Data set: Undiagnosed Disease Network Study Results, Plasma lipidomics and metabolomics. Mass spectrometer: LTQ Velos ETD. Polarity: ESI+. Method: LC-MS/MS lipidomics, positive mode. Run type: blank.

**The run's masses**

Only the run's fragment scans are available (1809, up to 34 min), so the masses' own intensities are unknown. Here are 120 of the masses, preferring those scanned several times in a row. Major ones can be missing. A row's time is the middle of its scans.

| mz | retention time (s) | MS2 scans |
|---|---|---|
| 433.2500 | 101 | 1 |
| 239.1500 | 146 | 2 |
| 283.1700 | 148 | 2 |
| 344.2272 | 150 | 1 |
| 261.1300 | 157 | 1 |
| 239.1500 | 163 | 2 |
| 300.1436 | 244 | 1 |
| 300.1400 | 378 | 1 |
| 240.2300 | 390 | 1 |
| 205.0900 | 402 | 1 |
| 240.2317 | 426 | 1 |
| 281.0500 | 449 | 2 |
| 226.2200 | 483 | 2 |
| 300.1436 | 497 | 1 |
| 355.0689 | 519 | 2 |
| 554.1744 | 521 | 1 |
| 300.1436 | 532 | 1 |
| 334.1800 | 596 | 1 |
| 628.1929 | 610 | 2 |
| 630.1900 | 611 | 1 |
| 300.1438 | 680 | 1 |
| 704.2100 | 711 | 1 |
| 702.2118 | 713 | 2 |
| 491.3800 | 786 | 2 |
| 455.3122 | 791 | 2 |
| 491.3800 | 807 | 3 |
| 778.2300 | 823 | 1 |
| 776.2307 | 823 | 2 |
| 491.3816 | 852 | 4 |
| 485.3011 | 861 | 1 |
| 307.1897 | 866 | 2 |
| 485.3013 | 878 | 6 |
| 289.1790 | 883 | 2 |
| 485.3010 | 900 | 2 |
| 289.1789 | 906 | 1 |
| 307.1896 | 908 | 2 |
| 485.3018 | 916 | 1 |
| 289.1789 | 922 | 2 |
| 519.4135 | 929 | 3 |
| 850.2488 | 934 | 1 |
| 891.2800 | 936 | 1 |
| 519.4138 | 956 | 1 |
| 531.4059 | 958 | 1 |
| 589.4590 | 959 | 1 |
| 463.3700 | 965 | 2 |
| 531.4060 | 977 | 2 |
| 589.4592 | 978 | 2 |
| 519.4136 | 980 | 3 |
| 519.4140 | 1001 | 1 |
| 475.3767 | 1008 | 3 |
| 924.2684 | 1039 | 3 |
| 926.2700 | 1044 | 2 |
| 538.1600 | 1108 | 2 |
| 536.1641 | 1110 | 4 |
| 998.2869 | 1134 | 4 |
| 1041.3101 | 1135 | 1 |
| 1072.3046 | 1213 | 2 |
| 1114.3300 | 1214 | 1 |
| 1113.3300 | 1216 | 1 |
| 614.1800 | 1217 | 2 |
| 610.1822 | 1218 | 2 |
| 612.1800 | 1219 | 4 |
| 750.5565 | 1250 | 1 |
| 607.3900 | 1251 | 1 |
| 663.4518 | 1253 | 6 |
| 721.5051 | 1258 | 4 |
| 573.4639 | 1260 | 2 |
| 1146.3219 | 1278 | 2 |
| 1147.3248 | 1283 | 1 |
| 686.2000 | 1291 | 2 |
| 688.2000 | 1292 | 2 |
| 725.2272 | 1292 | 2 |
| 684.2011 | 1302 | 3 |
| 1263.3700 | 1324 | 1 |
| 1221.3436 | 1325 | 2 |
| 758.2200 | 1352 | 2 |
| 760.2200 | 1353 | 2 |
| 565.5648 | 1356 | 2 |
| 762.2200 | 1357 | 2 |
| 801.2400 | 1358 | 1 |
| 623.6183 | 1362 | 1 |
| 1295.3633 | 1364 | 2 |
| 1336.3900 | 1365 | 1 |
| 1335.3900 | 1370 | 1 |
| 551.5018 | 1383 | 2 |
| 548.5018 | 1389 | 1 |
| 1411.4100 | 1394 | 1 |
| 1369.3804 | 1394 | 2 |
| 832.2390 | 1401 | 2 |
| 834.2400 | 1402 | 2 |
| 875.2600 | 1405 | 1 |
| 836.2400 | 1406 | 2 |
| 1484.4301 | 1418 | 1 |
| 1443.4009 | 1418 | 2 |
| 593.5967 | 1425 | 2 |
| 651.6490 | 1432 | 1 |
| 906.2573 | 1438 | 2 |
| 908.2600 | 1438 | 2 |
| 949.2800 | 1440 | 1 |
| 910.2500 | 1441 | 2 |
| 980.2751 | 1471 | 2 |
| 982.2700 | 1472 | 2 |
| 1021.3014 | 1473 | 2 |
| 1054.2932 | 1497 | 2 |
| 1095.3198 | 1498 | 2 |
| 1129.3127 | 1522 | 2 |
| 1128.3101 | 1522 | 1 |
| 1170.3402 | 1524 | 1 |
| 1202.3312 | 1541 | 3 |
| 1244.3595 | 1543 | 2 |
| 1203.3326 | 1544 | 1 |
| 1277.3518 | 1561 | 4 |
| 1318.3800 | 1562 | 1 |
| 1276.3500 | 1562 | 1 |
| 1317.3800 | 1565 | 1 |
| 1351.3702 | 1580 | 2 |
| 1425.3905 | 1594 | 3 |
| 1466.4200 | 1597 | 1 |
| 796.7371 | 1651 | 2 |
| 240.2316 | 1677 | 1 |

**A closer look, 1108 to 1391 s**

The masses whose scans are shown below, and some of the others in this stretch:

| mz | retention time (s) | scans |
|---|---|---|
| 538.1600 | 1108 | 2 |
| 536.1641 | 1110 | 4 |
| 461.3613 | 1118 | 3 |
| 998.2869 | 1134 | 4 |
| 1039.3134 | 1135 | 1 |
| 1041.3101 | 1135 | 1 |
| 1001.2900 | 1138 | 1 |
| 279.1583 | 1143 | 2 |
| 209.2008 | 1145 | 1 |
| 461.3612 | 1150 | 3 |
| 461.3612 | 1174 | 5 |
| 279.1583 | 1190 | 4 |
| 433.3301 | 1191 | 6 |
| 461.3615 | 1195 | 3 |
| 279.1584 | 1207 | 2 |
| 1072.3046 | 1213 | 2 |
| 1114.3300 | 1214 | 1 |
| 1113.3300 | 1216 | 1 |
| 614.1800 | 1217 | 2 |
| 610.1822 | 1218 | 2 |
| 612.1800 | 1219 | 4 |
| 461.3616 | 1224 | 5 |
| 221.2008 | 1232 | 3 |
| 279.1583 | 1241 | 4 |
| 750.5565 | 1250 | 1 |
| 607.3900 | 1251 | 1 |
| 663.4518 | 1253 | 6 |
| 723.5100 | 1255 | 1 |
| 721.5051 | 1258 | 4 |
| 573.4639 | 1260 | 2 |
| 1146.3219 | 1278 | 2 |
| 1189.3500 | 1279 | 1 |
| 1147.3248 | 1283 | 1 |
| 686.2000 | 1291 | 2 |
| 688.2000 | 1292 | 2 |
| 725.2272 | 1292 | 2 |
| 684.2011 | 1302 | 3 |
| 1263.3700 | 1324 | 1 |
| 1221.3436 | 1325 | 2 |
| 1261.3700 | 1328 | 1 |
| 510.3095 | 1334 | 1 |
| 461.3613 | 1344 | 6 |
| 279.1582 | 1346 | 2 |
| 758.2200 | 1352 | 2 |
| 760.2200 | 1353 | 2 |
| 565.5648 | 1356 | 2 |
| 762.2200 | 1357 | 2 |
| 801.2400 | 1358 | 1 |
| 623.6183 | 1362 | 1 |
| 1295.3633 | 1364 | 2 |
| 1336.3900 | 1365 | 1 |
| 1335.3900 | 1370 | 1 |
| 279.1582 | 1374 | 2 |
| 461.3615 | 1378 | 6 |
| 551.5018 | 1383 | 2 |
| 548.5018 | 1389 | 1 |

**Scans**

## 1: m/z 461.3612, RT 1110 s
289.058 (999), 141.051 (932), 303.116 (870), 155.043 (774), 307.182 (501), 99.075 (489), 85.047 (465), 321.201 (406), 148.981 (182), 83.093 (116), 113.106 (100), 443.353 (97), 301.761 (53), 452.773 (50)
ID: Ion formula probably C29H49O4+. A better scan would help confirm this. Much of the strong signal is not assigned to this ion.

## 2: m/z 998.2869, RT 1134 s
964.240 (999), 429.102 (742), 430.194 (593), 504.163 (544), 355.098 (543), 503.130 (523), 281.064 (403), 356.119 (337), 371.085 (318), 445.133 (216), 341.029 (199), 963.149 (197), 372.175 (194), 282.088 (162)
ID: Likely siloxane background ion. A better scan would help confirm this.

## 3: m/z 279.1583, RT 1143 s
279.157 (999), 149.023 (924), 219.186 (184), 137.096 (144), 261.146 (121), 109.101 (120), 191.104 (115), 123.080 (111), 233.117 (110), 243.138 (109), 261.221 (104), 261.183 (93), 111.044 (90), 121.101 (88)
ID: C16H23O4+; most likely C16H22O4 as [M+H]+. No structure assigned.
Possible structures for C16H22O4 [M+H]+ (probability):
  16% Dibutyl phthalate, CCCCOC(=O)c1ccccc1C(=O)OCCCC
  7% Octyl hydrogen phthalate, CCCCCCCCOC(=O)c1ccccc1C(=O)O
  3% MEHP, CCCCC(CC)COC(=O)c1ccccc1C(=O)O
  74% none of these
Peak assignments:
  m/z 109.101 C8H13+
  m/z 111.044 C6H7O2+
  m/z 121.101 C9H13+
  m/z 123.080 C8H11O+
  m/z 137.096 C9H13O+
  m/z 149.023 C8H5O3+
  m/z 233.117 C14H17O3+ (C2H6O lost)
  m/z 243.138 C16H19O2+ (2 H2O lost)
  m/z 279.157 precursor

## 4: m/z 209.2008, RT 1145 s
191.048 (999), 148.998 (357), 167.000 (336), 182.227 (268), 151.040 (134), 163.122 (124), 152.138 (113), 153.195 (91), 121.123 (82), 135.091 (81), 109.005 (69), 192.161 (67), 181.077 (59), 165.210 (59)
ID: Unassigned.

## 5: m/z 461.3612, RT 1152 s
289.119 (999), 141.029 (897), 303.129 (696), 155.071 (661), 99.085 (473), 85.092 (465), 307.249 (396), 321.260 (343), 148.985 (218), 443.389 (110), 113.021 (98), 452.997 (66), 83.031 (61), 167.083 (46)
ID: Ion formula C29H49O4+; adduct and structure open. A better scan would help confirm this. Much of the strong signal is not assigned to this ion.

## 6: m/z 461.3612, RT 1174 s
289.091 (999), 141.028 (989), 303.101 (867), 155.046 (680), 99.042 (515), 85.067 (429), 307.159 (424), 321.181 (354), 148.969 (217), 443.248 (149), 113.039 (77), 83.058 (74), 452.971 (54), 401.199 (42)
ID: Ion formula C29H49O4+; adduct and structure open. A better scan would help confirm this. Much of the strong signal is not assigned to this ion.

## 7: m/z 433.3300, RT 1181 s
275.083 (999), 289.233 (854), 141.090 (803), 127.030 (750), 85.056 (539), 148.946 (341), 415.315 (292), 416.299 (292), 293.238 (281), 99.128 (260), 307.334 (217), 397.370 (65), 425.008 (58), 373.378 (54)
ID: Ion formula probably C27H45O4+. Much of the strong signal is not assigned to this ion.

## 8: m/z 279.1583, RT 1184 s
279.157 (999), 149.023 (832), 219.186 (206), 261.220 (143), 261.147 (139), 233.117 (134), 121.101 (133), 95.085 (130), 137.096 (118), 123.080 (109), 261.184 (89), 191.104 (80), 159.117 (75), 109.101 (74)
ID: C16H23O4+; most likely C16H22O4 as [M+H]+. No structure assigned.
Possible structures for C16H22O4 [M+H]+ (probability):
  16% Dibutyl phthalate, CCCCOC(=O)c1ccccc1C(=O)OCCCC
  3% Octyl hydrogen phthalate, CCCCCCCCOC(=O)c1ccccc1C(=O)O
  81% none of these
Peak assignments:
  m/z 95.085 C7H11+
  m/z 109.101 C8H13+
  m/z 121.101 C9H13+
  m/z 123.080 C8H11O+
  m/z 137.096 C9H13O+
  m/z 149.023 C8H5O3+
  m/z 159.117 C12H15+
  m/z 233.117 C14H17O3+ (C2H6O lost)
  m/z 261.147 C16H21O3+ (H2O lost)
  m/z 279.157 precursor

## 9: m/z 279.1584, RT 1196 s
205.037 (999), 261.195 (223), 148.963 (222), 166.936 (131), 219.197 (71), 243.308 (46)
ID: Ion formula C16H23O4+; adduct and structure open. A better scan would help confirm this. Much of the strong signal is not assigned to this ion.

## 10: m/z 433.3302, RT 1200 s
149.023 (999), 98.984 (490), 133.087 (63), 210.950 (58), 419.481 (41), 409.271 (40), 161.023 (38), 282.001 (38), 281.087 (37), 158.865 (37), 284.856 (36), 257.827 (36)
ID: Ion formula probably C27H45O4+.
Possible structures for C27H44O4 [M+H]+ (probability):
  16% 2-O-decyl 1-O-nonyl benzene-1,2-dicarboxylate, CCCCCCCCCCOC(=O)c1ccccc1C(=O)OCCCCCCCCC
  84% none of these
Peak assignments:
  m/z 149.023 C8H5O3+

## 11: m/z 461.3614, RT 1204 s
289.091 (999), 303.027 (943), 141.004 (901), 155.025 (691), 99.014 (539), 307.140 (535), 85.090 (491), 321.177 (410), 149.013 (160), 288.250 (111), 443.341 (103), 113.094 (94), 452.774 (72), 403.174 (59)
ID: Ion formula probably C29H49O4+. A better scan would help confirm this. Much of the strong signal is not assigned to this ion.

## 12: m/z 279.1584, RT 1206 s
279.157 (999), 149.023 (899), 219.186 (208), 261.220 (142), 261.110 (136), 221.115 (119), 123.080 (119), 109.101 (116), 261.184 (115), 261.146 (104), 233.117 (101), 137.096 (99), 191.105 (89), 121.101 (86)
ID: C16H23O4+; most likely C16H22O4 as [M+H]+. No structure assigned.
Possible structures for C16H22O4 [M+H]+ (probability):
  16% Dibutyl phthalate, CCCCOC(=O)c1ccccc1C(=O)OCCCC
  5% Diisobutyl phthalate, CC(C)COC(=O)c1ccccc1C(=O)OCC(C)C
  3% Octyl hydrogen phthalate, CCCCCCCCOC(=O)c1ccccc1C(=O)O
  76% none of these
Peak assignments:
  m/z 109.101 C8H13+
  m/z 121.101 C9H13+
  m/z 123.080 C8H11O+
  m/z 137.096 C9H13O+
  m/z 149.023 C8H5O3+
  m/z 233.117 C14H17O3+ (C2H6O lost)
  m/z 279.157 precursor

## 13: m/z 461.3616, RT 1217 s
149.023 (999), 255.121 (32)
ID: C29H49O4+; most likely C29H48O4 as [M+H]+. No structure assigned.
Possible structures for C29H48O4 [M+H]+ (probability):
  23% 1-O-decyl 2-O-undecyl benzene-1,2-dicarboxylate, CCCCCCCCCCCOC(=O)c1ccccc1C(=O)OCCCCCCCCCC
  11% 2-henicosoxycarbonylbenzoic acid, CCCCCCCCCCCCCCCCCCCCCOC(=O)c1ccccc1C(=O)O
  66% none of these
Peak assignments:
  m/z 149.023 C8H5O3+

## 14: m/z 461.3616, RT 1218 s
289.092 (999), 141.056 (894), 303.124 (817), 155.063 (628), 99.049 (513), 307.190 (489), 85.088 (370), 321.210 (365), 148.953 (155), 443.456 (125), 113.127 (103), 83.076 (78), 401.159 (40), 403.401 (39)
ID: Ion formula C29H49O4+; adduct and structure open. A better scan would help confirm this. Much of the strong signal is not assigned to this ion.

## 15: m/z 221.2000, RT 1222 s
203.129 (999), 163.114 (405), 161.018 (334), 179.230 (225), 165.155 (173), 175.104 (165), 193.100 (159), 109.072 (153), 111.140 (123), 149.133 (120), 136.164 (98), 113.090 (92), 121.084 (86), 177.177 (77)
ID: No annotation.

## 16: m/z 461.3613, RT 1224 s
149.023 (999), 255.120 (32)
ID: C29H49O4+; most likely C29H48O4 as [M+H]+. No structure assigned. Likely class: Benzene and substituted derivatives.
Possible structures for C29H48O4 [M+H]+ (probability):
  23% 1-O-decyl 2-O-undecyl benzene-1,2-dicarboxylate, CCCCCCCCCCCOC(=O)c1ccccc1C(=O)OCCCCCCCCCC
  11% 2-henicosoxycarbonylbenzoic acid, CCCCCCCCCCCCCCCCCCCCCOC(=O)c1ccccc1C(=O)O
  66% none of these
Peak assignments:
  m/z 149.023 C8H5O3+

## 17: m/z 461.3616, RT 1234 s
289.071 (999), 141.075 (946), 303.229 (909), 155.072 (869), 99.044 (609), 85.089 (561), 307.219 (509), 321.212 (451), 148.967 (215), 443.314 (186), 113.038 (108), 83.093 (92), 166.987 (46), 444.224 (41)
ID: Ion formula probably C29H49O4+. A better scan would help confirm this. Much of the strong signal is not assigned to this ion.

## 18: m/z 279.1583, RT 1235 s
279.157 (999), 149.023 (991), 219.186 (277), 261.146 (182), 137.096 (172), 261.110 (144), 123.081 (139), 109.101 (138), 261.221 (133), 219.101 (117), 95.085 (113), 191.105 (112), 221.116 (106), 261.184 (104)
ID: C16H23O4+; most likely C16H22O4 as [M+H]+. No structure assigned.
Possible structures for C16H22O4 [M+H]+ (probability):
  16% Dibutyl phthalate, CCCCOC(=O)c1ccccc1C(=O)OCCCC
  6% Octyl hydrogen phthalate, CCCCCCCCOC(=O)c1ccccc1C(=O)O
  3% bis(prop-1-ynyl) decanedioate, CC#COC(=O)CCCCCCCCC(=O)OC#CC
  75% none of these
Peak assignments:
  m/z 95.085 C7H11+
  m/z 109.101 C8H13+
  m/z 123.081 C8H11O+
  m/z 137.096 C9H13O+
  m/z 149.023 C8H5O3+
  m/z 191.105 C12H15O2+ (C4H8O2 lost)
  m/z 219.101 C13H15O3+ (C3H8O lost)
  m/z 221.116 C13H17O3+ (C3H6O lost)
  m/z 279.157 precursor

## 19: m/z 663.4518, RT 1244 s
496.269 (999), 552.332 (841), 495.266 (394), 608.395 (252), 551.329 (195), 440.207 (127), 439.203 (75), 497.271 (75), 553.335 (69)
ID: [M+H]+ of C42H63O4P, probably Tris(2,4-di-tert-butylphenyl)phosphate, CC(C)(C)c1ccc(OP(=O)(Oc2ccc(C(C)(C)C)cc2C(C)(C)C)Oc2ccc(C(C)(C)C)cc2C(C)(C)C)c(C(C)(C)C)c1. Likely class: Organic phosphoric acids and derivatives.
Possible structures for C42H63O4P [M+H]+ (probability):
  81% Tris(2,4-di-tert-butylphenyl)phosphate, CC(C)(C)c1ccc(OP(=O)(Oc2ccc(C(C)(C)C)cc2C(C)(C)C)Oc2ccc(C(C)(C)C)cc2C(C)(C)C)c(C(C)(C)C)c1
  19% none of these
Peak assignments:
  m/z 439.203 C26H32O4P+
  m/z 495.266 C30H40O4P+
  m/z 551.329 C34H48O4P+
  m/z 552.332 C34H49O4P+•
  m/z 608.395 C38H57O4P+•

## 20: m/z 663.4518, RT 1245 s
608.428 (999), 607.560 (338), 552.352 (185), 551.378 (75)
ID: Ion formula C42H64O4P+; adduct and structure open. A better scan would help confirm this.

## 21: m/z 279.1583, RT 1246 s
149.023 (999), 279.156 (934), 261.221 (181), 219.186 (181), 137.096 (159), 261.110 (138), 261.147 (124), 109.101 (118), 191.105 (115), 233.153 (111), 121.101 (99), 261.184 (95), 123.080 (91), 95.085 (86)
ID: C16H23O4+; most likely C16H22O4 as [M+H]+. No structure assigned.
Possible structures for C16H22O4 [M+H]+ (probability):
  29% Dibutyl phthalate, CCCCOC(=O)c1ccccc1C(=O)OCCCC
  5% Octyl hydrogen phthalate, CCCCCCCCOC(=O)c1ccccc1C(=O)O
  3% Diisobutyl phthalate, CC(C)COC(=O)c1ccccc1C(=O)OCC(C)C
  63% none of these
Peak assignments:
  m/z 95.085 C7H11+
  m/z 109.101 C8H13+
  m/z 121.101 C9H13+
  m/z 123.080 C8H11O+
  m/z 137.096 C9H13O+
  m/z 149.023 C8H5O3+
  m/z 233.153 C15H21O2+ (CH2O2 lost)
  m/z 261.147 C16H21O3+ (H2O lost)
  m/z 279.156 precursor

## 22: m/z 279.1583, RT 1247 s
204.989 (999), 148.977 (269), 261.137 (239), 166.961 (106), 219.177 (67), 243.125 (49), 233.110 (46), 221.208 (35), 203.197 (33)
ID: Ion formula C16H23O4+; adduct and structure open. A better scan would help confirm this. Much of the strong signal is not assigned to this ion.

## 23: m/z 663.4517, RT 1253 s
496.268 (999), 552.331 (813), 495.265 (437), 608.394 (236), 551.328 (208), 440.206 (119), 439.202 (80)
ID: [M+H]+ of C42H63O4P, probably Tris(2,4-di-tert-butylphenyl)phosphate, CC(C)(C)c1ccc(OP(=O)(Oc2ccc(C(C)(C)C)cc2C(C)(C)C)Oc2ccc(C(C)(C)C)cc2C(C)(C)C)c(C(C)(C)C)c1.

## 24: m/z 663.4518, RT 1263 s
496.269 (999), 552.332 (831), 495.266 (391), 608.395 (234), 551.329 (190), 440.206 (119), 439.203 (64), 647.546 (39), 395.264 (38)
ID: [M+H]+ of C42H63O4P, probably Tris(2,4-di-tert-butylphenyl)phosphate, CC(C)(C)c1ccc(OP(=O)(Oc2ccc(C(C)(C)C)cc2C(C)(C)C)Oc2ccc(C(C)(C)C)cc2C(C)(C)C)c(C(C)(C)C)c1. Likely class: Organic phosphoric acids and derivatives.
Possible structures for C42H63O4P [M+H]+ (probability):
  82% Tris(2,4-di-tert-butylphenyl)phosphate, CC(C)(C)c1ccc(OP(=O)(Oc2ccc(C(C)(C)C)cc2C(C)(C)C)Oc2ccc(C(C)(C)C)cc2C(C)(C)C)c(C(C)(C)C)c1
  18% none of these
Peak assignments:
  m/z 439.203 C26H32O4P+
  m/z 495.266 C30H40O4P+
  m/z 551.329 C34H48O4P+
  m/z 552.332 C34H49O4P+•
  m/z 608.395 C38H57O4P+•

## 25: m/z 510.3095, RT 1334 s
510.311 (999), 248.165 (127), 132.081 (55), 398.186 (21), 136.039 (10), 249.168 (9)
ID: [M+H]+ of C33H39N3O2, probably Cyasorb, CCCCCCCCOc1ccc(-c2nc(-c3ccc(C)cc3C)nc(-c3ccc(C)cc3C)n2)c(O)c1. Likely class: Phenol ethers.
Possible structures for C33H39N3O2 [M+H]+ (probability):
  82% Cyasorb, CCCCCCCCOc1ccc(-c2nc(-c3ccc(C)cc3C)nc(-c3ccc(C)cc3C)n2)c(O)c1
  3% CCCCC(CC)COc1ccc(-c2nc(-c3ccc(C)cc3C)nc(-c3ccc(C)cc3C)n2)c(O)c1
  15% none of these
Peak assignments:
  m/z 132.081 C9H10N+
  m/z 136.039 C7H6NO2+
  m/z 248.165 C15H22NO2+
  m/z 398.186 C25H24N3O2+
  m/z 510.311 precursor

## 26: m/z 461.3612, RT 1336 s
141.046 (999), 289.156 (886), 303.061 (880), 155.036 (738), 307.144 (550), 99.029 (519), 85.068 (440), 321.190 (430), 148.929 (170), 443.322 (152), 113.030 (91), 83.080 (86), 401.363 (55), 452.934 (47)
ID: Ion formula C29H49O4+; adduct and structure open. A better scan would help confirm this. Much of the strong signal is not assigned to this ion.

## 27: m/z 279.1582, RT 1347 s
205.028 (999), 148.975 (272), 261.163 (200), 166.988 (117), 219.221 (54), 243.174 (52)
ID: Ion formula C16H23O4+; adduct and structure open. A better scan would help confirm this. Much of the strong signal is not assigned to this ion.

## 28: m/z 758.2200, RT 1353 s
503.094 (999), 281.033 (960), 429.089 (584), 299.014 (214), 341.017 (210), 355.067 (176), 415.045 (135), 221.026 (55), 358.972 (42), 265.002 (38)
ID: Likely siloxane background ion. A better scan would help confirm this.

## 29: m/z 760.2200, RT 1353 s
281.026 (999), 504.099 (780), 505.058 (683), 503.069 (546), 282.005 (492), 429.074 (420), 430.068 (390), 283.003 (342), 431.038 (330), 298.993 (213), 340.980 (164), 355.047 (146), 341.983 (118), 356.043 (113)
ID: Likely siloxane background ion. A better scan would help confirm this.

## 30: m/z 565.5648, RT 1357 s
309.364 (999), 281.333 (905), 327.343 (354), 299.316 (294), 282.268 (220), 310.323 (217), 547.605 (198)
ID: Ion formula C36H73N2O2+; adduct and structure open. A better scan would help confirm this. Much of the strong signal is not assigned to this ion.

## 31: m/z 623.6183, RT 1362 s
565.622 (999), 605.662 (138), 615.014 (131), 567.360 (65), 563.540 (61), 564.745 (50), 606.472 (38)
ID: Likely inorganic or metal-containing ion. A better scan would help confirm this.

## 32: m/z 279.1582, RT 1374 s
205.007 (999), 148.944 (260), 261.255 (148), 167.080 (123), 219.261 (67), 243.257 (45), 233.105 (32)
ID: Ion formula C16H23O4+; adduct and structure open. A better scan would help confirm this. Much of the strong signal is not assigned to this ion.

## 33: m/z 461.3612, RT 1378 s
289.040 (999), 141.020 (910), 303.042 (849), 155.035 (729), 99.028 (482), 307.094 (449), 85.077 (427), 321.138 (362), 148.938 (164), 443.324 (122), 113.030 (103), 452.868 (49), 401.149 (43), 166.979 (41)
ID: Ion formula C29H49O4+; adduct and structure open. A better scan would help confirm this. Much of the strong signal is not assigned to this ion.

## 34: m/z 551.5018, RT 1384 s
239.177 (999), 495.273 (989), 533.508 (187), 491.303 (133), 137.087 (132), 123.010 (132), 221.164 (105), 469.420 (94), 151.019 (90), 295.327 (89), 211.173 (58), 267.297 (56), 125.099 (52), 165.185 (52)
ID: Ion formula C35H67O4+; adduct and structure open. A better scan would help confirm this.

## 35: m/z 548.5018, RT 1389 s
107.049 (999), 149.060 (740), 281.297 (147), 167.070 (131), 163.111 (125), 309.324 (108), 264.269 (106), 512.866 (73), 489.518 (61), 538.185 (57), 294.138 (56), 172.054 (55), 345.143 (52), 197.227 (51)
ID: [M+NH4]+ of C35H62O3; probably Irganox 1076, CCCCCCCCCCCCCCCCCCOC(=O)CCc1cc(C(C)(C)C)c(O)c(C(C)(C)C)c1 or a near isomer. Likely class: Fatty Acyls.
Peak assignments:
  m/z 107.049 C7H7O+
  m/z 149.060 C9H9O2+
  m/z 163.111 C11H15O+
  m/z 167.070 C9H11O3+
  m/z 197.227 C14H29+
  m/z 264.269 C18H34N+

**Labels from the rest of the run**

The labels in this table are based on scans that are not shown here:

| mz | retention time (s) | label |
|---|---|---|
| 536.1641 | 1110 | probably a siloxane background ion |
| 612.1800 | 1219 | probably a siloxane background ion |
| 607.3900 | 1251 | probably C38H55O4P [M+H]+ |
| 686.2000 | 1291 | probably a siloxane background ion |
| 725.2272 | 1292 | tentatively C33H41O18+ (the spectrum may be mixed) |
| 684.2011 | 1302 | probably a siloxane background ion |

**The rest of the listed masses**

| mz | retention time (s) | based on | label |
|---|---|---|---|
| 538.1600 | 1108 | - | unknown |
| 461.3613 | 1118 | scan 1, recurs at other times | tentatively C29H49O4+ (the spectrum may be mixed) (perhaps background, or a peak's tail) |
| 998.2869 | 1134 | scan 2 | probably a siloxane background ion |
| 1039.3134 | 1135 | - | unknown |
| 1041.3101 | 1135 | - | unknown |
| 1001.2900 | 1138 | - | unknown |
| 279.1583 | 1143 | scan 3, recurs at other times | probably C16H22O4 [M+H]+ (perhaps background, or a peak's tail) |
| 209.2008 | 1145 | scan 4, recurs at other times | unknown (perhaps background, or a peak's tail) |
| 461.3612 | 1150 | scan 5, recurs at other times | probably C29H49O4+ (the spectrum may be mixed) (perhaps background, or a peak's tail) |
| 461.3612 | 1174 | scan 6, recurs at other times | probably C29H49O4+ (the spectrum may be mixed) (perhaps background, or a peak's tail) |
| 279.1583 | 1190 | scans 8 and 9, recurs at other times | probably C16H22O4 [M+H]+ (perhaps background, or a peak's tail) |
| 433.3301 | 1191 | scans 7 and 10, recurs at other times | tentatively C27H45O4+ (the spectrum may be mixed) (perhaps background, or a peak's tail) |
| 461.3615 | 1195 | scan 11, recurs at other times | tentatively C29H49O4+ (the spectrum may be mixed) (perhaps background, or a peak's tail) |
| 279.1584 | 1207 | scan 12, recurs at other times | probably C16H22O4 [M+H]+ (perhaps background, or a peak's tail) |
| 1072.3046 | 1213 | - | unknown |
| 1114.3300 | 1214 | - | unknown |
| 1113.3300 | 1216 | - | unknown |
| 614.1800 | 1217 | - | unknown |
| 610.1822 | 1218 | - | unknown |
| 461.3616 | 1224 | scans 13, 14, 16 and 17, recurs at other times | probably C29H48O4 [M+H]+ (perhaps background, or a peak's tail) |
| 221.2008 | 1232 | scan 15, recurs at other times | unknown (perhaps background, or a peak's tail) |
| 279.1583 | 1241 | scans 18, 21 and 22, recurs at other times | probably C16H22O4 [M+H]+ (perhaps background, or a peak's tail) |
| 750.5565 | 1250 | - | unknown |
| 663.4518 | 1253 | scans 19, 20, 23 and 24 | likely Tris(2,4-di-tert-butylphenyl)phosphate, C42H63O4P [M+H]+, usually a lab contaminant |
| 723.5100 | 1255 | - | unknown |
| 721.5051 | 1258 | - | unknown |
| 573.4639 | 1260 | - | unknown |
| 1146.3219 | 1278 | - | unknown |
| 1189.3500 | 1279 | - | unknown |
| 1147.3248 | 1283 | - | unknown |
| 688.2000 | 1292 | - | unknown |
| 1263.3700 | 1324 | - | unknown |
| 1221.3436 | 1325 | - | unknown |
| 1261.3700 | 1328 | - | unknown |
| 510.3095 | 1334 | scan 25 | likely Cyasorb, C33H39N3O2 [M+H]+, usually a lab contaminant |
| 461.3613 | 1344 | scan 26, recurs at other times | probably C29H49O4+ (the spectrum may be mixed) (perhaps background, or a peak's tail) |
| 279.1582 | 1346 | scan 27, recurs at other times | probably C16H23O4+ (the spectrum may be mixed) (perhaps background, or a peak's tail) |
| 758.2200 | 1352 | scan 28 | probably a siloxane background ion |
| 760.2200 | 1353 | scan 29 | probably a siloxane background ion |
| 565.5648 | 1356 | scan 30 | probably C36H73N2O2+ (the spectrum may be mixed) |
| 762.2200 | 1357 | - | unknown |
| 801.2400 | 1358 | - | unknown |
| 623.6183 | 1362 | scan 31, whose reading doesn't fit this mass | unknown |
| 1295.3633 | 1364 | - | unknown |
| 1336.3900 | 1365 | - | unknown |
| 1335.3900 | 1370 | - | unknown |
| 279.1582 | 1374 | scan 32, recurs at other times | probably C16H23O4+ (the spectrum may be mixed) (perhaps background, or a peak's tail) |
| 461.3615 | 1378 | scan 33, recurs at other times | probably C29H49O4+ (the spectrum may be mixed) (perhaps background, or a peak's tail) |
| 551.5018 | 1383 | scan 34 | probably C35H67O4+ |
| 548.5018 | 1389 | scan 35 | likely Irganox 1076 or an isomer, C35H62O3 [M+NH4]+, usually a lab contaminant |